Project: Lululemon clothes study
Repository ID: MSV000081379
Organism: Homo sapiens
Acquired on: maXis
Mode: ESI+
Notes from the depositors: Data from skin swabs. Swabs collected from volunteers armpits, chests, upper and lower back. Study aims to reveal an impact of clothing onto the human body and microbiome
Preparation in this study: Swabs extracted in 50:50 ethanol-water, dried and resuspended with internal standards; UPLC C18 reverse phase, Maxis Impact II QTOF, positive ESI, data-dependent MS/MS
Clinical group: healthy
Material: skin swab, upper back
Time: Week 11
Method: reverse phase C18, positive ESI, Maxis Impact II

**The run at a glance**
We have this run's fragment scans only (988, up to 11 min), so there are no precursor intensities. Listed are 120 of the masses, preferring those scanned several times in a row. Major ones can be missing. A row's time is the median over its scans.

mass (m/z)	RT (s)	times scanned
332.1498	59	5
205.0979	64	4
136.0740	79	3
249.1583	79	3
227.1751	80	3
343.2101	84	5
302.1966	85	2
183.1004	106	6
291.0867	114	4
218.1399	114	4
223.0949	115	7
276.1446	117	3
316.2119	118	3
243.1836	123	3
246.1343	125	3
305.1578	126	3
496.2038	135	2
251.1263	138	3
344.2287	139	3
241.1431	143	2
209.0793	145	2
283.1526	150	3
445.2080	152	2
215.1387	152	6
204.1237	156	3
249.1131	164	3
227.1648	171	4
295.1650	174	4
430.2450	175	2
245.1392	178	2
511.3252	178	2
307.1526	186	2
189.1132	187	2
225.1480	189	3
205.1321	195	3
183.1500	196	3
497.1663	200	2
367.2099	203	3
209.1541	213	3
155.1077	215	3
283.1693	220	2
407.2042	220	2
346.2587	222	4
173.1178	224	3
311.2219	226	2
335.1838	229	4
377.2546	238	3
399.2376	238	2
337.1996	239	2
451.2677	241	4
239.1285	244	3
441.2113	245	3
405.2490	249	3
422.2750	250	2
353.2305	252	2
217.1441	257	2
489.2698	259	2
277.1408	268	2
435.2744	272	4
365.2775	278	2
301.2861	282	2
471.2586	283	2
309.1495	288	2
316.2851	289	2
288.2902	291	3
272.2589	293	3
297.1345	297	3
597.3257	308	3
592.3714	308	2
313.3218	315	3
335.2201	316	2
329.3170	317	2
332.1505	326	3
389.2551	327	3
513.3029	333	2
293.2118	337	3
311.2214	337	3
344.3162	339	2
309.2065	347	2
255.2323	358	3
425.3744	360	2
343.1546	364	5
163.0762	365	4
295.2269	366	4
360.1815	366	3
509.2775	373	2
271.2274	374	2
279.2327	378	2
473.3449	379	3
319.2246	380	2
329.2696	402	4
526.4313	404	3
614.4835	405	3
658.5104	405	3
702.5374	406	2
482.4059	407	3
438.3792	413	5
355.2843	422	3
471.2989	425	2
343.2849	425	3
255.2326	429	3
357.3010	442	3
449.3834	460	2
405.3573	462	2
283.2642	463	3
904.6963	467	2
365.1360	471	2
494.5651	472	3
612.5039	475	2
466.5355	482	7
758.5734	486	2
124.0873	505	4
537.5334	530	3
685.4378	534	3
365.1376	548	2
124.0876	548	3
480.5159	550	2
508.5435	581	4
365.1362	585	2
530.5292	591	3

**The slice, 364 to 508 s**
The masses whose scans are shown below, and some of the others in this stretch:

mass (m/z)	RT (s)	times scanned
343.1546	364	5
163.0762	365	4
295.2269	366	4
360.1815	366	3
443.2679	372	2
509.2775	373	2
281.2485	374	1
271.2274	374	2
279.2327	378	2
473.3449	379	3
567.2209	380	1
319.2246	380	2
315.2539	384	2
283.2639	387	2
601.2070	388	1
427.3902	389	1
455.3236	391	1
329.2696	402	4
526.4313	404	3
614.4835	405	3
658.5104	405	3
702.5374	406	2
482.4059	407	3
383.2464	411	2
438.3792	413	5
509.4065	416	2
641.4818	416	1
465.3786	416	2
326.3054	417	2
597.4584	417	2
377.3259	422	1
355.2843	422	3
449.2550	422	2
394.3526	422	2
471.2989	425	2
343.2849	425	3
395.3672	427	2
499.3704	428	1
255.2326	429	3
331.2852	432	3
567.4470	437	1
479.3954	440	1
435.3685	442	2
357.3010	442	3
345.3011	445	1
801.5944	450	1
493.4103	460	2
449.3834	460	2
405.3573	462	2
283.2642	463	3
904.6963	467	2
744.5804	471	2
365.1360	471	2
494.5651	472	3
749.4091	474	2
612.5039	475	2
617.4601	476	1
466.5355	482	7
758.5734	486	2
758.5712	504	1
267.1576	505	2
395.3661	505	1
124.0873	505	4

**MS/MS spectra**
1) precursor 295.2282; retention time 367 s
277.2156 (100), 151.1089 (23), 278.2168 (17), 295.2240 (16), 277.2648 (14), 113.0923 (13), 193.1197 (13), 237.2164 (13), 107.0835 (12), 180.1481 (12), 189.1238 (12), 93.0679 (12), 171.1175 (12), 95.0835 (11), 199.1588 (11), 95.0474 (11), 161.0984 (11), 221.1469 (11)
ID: Best ion formula, uncertain: C18H31O3+. Much of the strong signal is not assigned to this ion.

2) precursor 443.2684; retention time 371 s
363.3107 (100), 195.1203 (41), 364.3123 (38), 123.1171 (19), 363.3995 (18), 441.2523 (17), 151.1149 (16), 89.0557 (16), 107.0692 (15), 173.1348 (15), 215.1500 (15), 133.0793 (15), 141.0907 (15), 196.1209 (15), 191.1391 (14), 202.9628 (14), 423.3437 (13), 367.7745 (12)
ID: Ion formula C20H43O8S+; adduct and structure open. This scan alone may not settle the call.

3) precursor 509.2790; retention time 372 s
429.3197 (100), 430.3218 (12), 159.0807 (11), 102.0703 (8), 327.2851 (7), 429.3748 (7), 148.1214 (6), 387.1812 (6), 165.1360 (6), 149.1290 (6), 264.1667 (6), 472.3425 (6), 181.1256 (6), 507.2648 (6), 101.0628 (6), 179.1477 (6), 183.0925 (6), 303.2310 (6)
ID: Tentatively C12-alkyl-5-ethoxy-sulfate, CCCCCCCCCCCCOCCOCCOCCOCCOCCOS(=O)(=O)O or a related isomer (C22H46O9S, [M+Na]+). (p = 0.60). Class: Organic sulfuric acids and derivatives. This ion alone may not settle the call.
Peak formulas, by exact mass: 429.3197 C22H46NaO6+ (loss of SO3); 303.2310 C20H31O2+; 159.0807 C11H11O+

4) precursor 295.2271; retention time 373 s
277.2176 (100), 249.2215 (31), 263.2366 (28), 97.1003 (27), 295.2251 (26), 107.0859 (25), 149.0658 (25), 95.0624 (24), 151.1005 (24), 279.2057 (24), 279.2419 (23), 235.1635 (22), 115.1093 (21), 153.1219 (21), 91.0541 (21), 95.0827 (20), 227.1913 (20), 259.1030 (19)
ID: Ion formula C18H31O3+; adduct and structure open. Much of the strong signal is not assigned to this ion.

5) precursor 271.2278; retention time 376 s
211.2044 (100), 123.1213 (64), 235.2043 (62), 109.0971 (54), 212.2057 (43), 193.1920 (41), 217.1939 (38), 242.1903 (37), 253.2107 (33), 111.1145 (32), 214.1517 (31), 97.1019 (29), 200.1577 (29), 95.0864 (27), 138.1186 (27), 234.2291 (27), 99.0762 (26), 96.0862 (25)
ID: Best ion formula, uncertain: C16H31O3+. This scan alone may not settle the call. Much of the strong signal is not assigned to this ion.

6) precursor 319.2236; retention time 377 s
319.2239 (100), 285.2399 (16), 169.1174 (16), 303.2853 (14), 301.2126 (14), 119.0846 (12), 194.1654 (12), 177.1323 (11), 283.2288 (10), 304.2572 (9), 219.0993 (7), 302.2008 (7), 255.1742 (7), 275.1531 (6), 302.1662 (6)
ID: Best ion formula, uncertain: C20H31O3+. This scan alone may not settle the call.

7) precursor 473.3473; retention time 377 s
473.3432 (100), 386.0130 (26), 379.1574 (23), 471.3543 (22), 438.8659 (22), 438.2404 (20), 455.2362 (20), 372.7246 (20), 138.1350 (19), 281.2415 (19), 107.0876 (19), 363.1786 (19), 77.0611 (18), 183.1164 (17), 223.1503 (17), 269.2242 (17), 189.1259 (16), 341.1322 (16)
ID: Best ion formula, uncertain: C24H50NaO7+. This ion alone may not settle the call. Much of the strong signal is not assigned to this ion.

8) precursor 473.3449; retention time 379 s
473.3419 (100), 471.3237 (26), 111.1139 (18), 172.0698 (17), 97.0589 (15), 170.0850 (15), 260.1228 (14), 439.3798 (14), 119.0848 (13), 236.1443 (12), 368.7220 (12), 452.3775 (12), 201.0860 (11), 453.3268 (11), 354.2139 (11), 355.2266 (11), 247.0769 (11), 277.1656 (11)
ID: Best ion formula, uncertain: C24H50NaO7+. This ion alone may not settle the call. Much of the strong signal is not assigned to this ion.

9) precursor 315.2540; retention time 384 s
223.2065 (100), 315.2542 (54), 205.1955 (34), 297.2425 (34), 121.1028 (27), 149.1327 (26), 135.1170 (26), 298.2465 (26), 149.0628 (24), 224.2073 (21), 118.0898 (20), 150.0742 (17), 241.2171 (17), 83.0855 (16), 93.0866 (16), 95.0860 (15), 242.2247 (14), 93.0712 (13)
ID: Likely formula C18H34O4 ([M+H]+, ion C18H35O4+). (p = 0.79).
Peak formulas, by exact mass: 315.2542 C18H35O4+ precursor; 297.2425 C18H33O3+ (loss of H2O); 241.2171 C15H29O2+ (loss of C3H6O2); 223.2065 C15H27O+ (loss of C3H8O3); 205.1955 C15H25+; 149.1327 C11H17+; 135.1170 C10H15+; 121.1028 C9H13+; 95.0860 C7H11+; 93.0712 C7H9+; 83.0855 C6H11+

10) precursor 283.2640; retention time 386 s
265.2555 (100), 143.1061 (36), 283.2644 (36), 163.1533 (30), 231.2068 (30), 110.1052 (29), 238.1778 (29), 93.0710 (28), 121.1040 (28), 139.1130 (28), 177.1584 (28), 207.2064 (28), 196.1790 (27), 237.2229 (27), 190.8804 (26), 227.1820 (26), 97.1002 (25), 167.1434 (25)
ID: Tentatively the lipid FA 18:1 (C18H34O2, [M+H]+). Much of the strong signal is not assigned to this ion.

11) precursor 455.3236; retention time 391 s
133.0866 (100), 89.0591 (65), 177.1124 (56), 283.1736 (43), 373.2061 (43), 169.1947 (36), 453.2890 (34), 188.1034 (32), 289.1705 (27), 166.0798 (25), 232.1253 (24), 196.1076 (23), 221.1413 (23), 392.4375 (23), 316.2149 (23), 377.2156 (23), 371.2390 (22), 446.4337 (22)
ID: By mass alone: 169.1947 C12H25+, 89.0591 C4H9O2+.

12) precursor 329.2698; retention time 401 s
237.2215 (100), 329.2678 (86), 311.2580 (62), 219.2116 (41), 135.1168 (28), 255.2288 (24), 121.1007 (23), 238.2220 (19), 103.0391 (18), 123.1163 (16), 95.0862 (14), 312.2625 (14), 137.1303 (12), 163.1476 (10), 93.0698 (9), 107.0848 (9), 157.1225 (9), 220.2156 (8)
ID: Likely the lipid MG 16:1 (C19H36O4, [M+H]+). (p = 0.76).
Peak formulas, by exact mass: 329.2678 C19H37O4+ precursor; 311.2580 C19H35O3+ (loss of H2O); 237.2215 C16H29O+ (loss of C3H8O3); 219.2116 C16H27+; 163.1476 C12H19+; 157.1225 C9H17O2+; 135.1168 C10H15+; 123.1163 C9H15+; 121.1007 C9H13+; 107.0848 C8H11+; 103.0391 C4H7O3+; 95.0862 C7H11+; 93.0698 C7H9+

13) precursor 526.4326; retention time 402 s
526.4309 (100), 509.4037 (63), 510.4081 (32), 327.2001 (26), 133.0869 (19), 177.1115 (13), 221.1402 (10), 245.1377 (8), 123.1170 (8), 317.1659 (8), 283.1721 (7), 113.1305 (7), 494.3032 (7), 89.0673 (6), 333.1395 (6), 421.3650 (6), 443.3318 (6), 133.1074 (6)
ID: Likely formula C27H56O8 ([M+NH4]+, ion C27H60NO8+). (p = 0.85). Class: Organooxygen compounds. This scan alone may not settle the call.
Peak formulas, by exact mass: 526.4309 C27H60NO8+ precursor; 509.4037 C27H57O8+ (loss of NH3); 327.2001 C14H31O8+; 245.1377 C12H21O5+; 123.1170 C9H15+
Structure candidates for C27H56O8 [M+NH4]+, most likely first: CCCCCCCCCCCCCOCCOCCOCCOCCOCCOCCOCCO: 18%; CC(C)CCCCCCCCCCOCCOCCOCCOCCOCCOCCOCCO: 13%; none of these: 69%

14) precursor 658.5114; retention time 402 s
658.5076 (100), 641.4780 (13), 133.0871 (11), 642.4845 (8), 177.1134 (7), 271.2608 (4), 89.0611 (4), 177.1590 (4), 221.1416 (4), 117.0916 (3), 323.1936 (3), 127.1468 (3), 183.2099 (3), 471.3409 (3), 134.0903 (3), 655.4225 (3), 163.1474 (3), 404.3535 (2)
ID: Best ion formula, uncertain: C33H72NO11+. (p = 0.75).
Peak formulas, by exact mass: 658.5076 C33H72NO11+ precursor; 642.4845 C32H68NO11+ (loss of CH4); 641.4780 C33H69O11+ (loss of NH3); 271.2608 C17H35O2+; 183.2099 C13H27+; 177.1134 C8H17O4+; 163.1474 C12H19+; 133.0871 C6H13O3+; 127.1468 C9H19+; 117.0916 C6H13O2+; 89.0611 C4H9O2+

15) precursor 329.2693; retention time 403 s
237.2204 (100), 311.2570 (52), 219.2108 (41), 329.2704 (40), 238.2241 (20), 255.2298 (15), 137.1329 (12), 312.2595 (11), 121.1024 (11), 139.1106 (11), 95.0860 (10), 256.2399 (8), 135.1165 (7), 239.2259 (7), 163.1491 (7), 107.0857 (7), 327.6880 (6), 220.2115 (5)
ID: Ion formula C19H37O4+; adduct and structure open. (p = 1.00).
Peak formulas, by exact mass: 329.2704 C19H37O4+ precursor; 311.2570 C19H35O3+ (loss of H2O); 255.2298 C16H31O2+ (loss of C3H6O2); 237.2204 C16H29O+ (loss of C3H8O3); 219.2108 C16H27+; 163.1491 C12H19+; 139.1106 C9H15O+; 137.1329 C10H17+; 135.1165 C10H15+; 121.1024 C9H13+; 107.0857 C8H11+; 95.0860 C7H11+

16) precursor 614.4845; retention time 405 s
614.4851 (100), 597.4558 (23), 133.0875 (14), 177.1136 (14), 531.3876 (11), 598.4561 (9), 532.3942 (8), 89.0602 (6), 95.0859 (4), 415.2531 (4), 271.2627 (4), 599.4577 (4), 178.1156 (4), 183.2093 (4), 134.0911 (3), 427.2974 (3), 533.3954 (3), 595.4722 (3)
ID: Best ion formula, uncertain: C31H68NO10+. (p = 0.58).
Peak formulas, by exact mass: 614.4851 C31H68NO10+ precursor; 598.4561 C30H64NO10+ (loss of CH4); 597.4558 C31H65O10+ (loss of NH3); 415.2531 C18H39O10+; 271.2627 C17H35O2+; 183.2093 C13H27+; 177.1136 C8H17O4+; 133.0875 C6H13O3+; 95.0859 C7H11+; 89.0602 C4H9O2+

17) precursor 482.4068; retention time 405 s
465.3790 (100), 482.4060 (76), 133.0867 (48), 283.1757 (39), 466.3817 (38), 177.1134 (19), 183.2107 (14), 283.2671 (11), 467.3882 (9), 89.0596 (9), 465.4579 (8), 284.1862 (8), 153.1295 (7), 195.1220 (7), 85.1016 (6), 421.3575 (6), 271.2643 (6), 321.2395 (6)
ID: Likely formula C25H52O7 ([M+NH4]+, ion C25H56NO7+). (p = 0.85). Class: Organooxygen compounds.
Peak formulas, by exact mass: 482.4060 C25H56NO7+ precursor; 465.3790 C25H53O7+ (loss of NH3); 421.3575 C23H49O6+ (loss of C2H7NO); 283.1757 C12H27O7+; 195.1220 C8H19O5+; 183.2107 C13H27+; 85.1016 C6H13+
Structure candidates for C25H52O7 [M+NH4]+, most likely first: CCCCCCCCCCCCCOCCOCCOCCOCCOCCOCCO: 33%; CC(C)CCCCCCCCCCOCCOCCOCCOCCOCCOCCO: 15%; none of these: 52%

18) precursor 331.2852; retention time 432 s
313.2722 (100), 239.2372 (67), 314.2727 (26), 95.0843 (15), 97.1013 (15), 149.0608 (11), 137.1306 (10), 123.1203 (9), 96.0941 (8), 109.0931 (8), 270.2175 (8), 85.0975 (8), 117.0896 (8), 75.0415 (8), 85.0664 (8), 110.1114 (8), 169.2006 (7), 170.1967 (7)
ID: Likely formula C19H38O4 ([M+H]+, ion C19H39O4+). (p = 0.80).
Peak formulas, by exact mass: 313.2722 C19H37O3+ (loss of H2O); 239.2372 C16H31O+ (loss of C3H8O3); 117.0896 C6H13O2+; 97.1013 C7H13+; 95.0843 C7H11+; 85.0664 C5H9O+

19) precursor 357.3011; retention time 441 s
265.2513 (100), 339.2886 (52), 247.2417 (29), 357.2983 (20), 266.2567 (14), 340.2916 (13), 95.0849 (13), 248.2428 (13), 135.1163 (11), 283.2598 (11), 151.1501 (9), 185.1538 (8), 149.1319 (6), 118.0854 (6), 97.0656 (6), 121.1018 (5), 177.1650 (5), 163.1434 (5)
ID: Tentative: MG 18:1 (C21H40O4, [M+H]+). (monoacylglycerol).
Peak formulas, by exact mass: 357.2983 C21H41O4+ precursor; 339.2886 C21H39O3+ (loss of H2O); 265.2513 C18H33O+ (loss of C3H8O3); 247.2417 C18H31+; 177.1650 C13H21+; 151.1501 C11H19+; 149.1319 C11H17+; 135.1163 C10H15+; 121.1018 C9H13+; 97.0656 C6H9O+; 95.0849 C7H11+

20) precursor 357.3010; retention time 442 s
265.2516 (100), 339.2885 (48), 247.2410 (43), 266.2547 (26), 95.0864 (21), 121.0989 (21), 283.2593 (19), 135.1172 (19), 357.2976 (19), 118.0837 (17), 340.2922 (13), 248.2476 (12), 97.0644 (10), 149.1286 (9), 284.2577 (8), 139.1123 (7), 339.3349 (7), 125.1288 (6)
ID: Likely formula C21H40O4 ([M+H]+, ion C21H41O4+). (p = 0.95). Class: Glycerolipids.
Peak formulas, by exact mass: 357.2976 C21H41O4+ precursor; 339.2885 C21H39O3+ (loss of H2O); 265.2516 C18H33O+ (loss of C3H8O3); 247.2410 C18H31+; 139.1123 C9H15O+; 135.1172 C10H15+; 97.0644 C6H9O+; 95.0864 C7H11+

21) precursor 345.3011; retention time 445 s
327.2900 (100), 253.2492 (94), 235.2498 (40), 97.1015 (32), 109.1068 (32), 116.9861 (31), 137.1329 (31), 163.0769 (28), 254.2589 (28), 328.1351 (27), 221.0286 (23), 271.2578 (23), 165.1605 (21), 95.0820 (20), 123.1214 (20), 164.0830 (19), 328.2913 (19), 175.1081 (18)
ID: Tentatively the lipid MG 17:0 (C20H40O4, [M+H]+). Much of the strong signal is not assigned to this ion.

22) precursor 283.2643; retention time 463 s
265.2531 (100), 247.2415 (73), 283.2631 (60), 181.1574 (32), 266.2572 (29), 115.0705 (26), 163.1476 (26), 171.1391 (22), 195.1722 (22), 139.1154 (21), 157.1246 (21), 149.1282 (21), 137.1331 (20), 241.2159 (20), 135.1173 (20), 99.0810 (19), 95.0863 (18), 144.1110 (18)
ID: Ion formula C18H35O2+; adduct and structure open. (p = 0.98).
Peak formulas, by exact mass: 283.2631 C18H35O2+ precursor; 265.2531 C18H33O+ (loss of H2O); 247.2415 C18H31+ (loss of 2 H2O); 241.2159 C15H29O2+ (loss of C3H6); 195.1722 C13H23O+ (loss of C5H12O); 181.1574 C12H21O+; 171.1391 C10H19O2+; 137.1331 C10H17+; 135.1173 C10H15+; 99.0810 C6H11O+; 95.0863 C7H11+

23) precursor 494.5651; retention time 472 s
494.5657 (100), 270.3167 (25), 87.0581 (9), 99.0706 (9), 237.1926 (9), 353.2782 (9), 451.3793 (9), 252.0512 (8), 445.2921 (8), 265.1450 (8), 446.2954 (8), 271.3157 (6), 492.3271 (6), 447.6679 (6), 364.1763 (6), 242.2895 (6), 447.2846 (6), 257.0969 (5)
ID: Best ion formula, uncertain: C34H72N+.

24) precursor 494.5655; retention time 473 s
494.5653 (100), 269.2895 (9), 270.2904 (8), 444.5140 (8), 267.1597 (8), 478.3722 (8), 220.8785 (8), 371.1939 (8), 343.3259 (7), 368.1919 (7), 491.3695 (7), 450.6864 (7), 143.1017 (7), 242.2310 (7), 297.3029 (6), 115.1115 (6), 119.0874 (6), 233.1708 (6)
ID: Best ion formula, uncertain: C34H72N+. This scan alone may not settle the call.

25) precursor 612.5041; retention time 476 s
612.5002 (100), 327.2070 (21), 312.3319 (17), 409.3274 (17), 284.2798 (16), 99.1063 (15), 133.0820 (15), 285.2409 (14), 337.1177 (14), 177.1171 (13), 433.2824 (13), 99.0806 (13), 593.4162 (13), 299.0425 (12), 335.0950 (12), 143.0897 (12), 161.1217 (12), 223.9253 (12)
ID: Best ion formula, uncertain: C32H70NO9+. This scan alone may not settle the call.

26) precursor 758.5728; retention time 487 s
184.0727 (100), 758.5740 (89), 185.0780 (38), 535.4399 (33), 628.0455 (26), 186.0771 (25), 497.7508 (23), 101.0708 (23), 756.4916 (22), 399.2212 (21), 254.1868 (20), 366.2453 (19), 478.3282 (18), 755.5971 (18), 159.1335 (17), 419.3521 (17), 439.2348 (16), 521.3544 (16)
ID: [M+H]+ of PC 34:2, C42H80NO8P (rule-based lipid annotation).
Peak formulas, by exact mass: 758.5740 C42H81NO8P+ precursor; 535.4399 C33H59O5+; 521.3544 C27H54O7P+; 478.3282 C24H49NO6P+; 419.3521 C27H47O3+; 254.1868 C11H29NO3P+; 184.0727 C5H15NO4P+

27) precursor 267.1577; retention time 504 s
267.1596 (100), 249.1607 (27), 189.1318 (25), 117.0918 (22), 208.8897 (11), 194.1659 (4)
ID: Best ion formula, uncertain: C15H23O4+. This scan alone may not settle the call.

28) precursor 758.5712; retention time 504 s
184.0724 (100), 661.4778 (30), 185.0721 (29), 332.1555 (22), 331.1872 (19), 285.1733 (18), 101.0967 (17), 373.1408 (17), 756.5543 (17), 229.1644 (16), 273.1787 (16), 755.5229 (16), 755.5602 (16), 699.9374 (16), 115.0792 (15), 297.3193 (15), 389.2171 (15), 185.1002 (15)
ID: Lipid: PC 34:2 (C42H80NO8P, [M+H]+).
Peak formulas, by exact mass: 661.4778 C36H70O8P+ (loss of C6H11N); 184.0724 C5H15NO4P+; 101.0967 C6H13O+

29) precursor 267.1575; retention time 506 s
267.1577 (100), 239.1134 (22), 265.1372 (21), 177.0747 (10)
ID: Best ion formula, uncertain: C15H23O4+. This scan alone may not settle the call.

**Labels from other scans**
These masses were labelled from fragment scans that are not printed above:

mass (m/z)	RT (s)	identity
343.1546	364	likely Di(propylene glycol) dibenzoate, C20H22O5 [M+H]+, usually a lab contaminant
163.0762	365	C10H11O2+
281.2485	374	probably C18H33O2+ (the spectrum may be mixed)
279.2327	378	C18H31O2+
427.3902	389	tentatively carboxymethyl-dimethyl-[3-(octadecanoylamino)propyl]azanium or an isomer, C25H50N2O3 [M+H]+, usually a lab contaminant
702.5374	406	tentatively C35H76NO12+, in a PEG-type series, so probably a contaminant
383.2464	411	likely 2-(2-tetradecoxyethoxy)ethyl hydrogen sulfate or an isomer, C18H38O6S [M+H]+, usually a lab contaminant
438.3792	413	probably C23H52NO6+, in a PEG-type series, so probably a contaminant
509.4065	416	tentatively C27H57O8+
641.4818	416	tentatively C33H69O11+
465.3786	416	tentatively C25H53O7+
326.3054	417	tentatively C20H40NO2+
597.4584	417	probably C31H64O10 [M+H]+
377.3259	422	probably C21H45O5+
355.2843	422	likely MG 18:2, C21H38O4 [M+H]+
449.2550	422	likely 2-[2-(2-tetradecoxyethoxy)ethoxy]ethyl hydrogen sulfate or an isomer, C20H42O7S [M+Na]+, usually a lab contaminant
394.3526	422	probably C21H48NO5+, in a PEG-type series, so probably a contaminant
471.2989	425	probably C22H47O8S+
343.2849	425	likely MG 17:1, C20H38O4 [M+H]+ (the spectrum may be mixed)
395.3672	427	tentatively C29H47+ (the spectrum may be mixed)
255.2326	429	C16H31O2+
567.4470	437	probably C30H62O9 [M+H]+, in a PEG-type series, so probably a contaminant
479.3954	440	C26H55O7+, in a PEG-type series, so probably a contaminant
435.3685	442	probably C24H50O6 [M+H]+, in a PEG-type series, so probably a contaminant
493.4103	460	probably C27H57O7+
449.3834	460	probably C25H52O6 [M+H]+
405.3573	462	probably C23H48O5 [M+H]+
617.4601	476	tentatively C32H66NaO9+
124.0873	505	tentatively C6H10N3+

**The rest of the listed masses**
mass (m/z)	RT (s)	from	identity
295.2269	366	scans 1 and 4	tentatively C18H31O3+ (the spectrum may be mixed)
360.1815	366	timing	probably [M+NH4]+ of the molecule that gives 343.1546 (likely Di(propylene glycol) dibenzoate), usually a lab contaminant
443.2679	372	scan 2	probably C20H43O8S+
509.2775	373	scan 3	tentatively C12-alkyl-5-ethoxy-sulfate or an isomer, C22H46O9S [M+Na]+, usually a lab contaminant
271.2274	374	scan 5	tentatively C16H31O3+ (the spectrum may be mixed)
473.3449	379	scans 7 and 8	tentatively C24H50NaO7+ (the spectrum may be mixed)
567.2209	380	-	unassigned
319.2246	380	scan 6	tentatively C20H31O3+
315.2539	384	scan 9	probably C18H34O4 [M+H]+
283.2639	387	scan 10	tentatively FA 18:1, C18H34O2 [M+H]+ (the spectrum may be mixed)
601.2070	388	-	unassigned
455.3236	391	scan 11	unassigned
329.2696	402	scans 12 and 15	likely MG 16:1, C19H36O4 [M+H]+
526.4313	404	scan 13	probably C27H56O8 [M+NH4]+, in a PEG-type series, so probably a contaminant
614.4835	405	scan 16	tentatively C31H68NO10+, in a PEG-type series, so probably a contaminant
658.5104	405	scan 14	tentatively C33H72NO11+, in a PEG-type series, so probably a contaminant
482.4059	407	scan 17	probably C25H52O7 [M+NH4]+, in a PEG-type series, so probably a contaminant
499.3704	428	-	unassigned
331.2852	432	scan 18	probably C19H38O4 [M+H]+
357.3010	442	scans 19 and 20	tentatively MG 18:1 or an isomer, C21H40O4 [M+H]+
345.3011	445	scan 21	tentatively MG 17:0, C20H40O4 [M+H]+ (the spectrum may be mixed)
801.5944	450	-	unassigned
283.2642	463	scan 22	C18H35O2+
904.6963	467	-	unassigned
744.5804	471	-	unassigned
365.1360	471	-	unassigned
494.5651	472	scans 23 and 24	tentatively C34H72N+
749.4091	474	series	probably an ethoxylated polymer, in a series with steps of C2H4O
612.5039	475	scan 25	tentatively C32H70NO9+
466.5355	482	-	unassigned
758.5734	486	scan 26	PC 34:2, C42H80NO8P [M+H]+
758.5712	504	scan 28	PC 34:2, C42H80NO8P [M+H]+
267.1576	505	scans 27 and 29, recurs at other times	tentatively C15H23O4+ (perhaps background, or a peak's tail)
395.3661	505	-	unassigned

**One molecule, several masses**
- At 364 s, 2 masses probably come from one molecule, likely Di(propylene glycol) dibenzoate (C20H22O5), usually a lab contaminant: 343.1546 [M+H]+ and 360.1815 [M+NH4]+.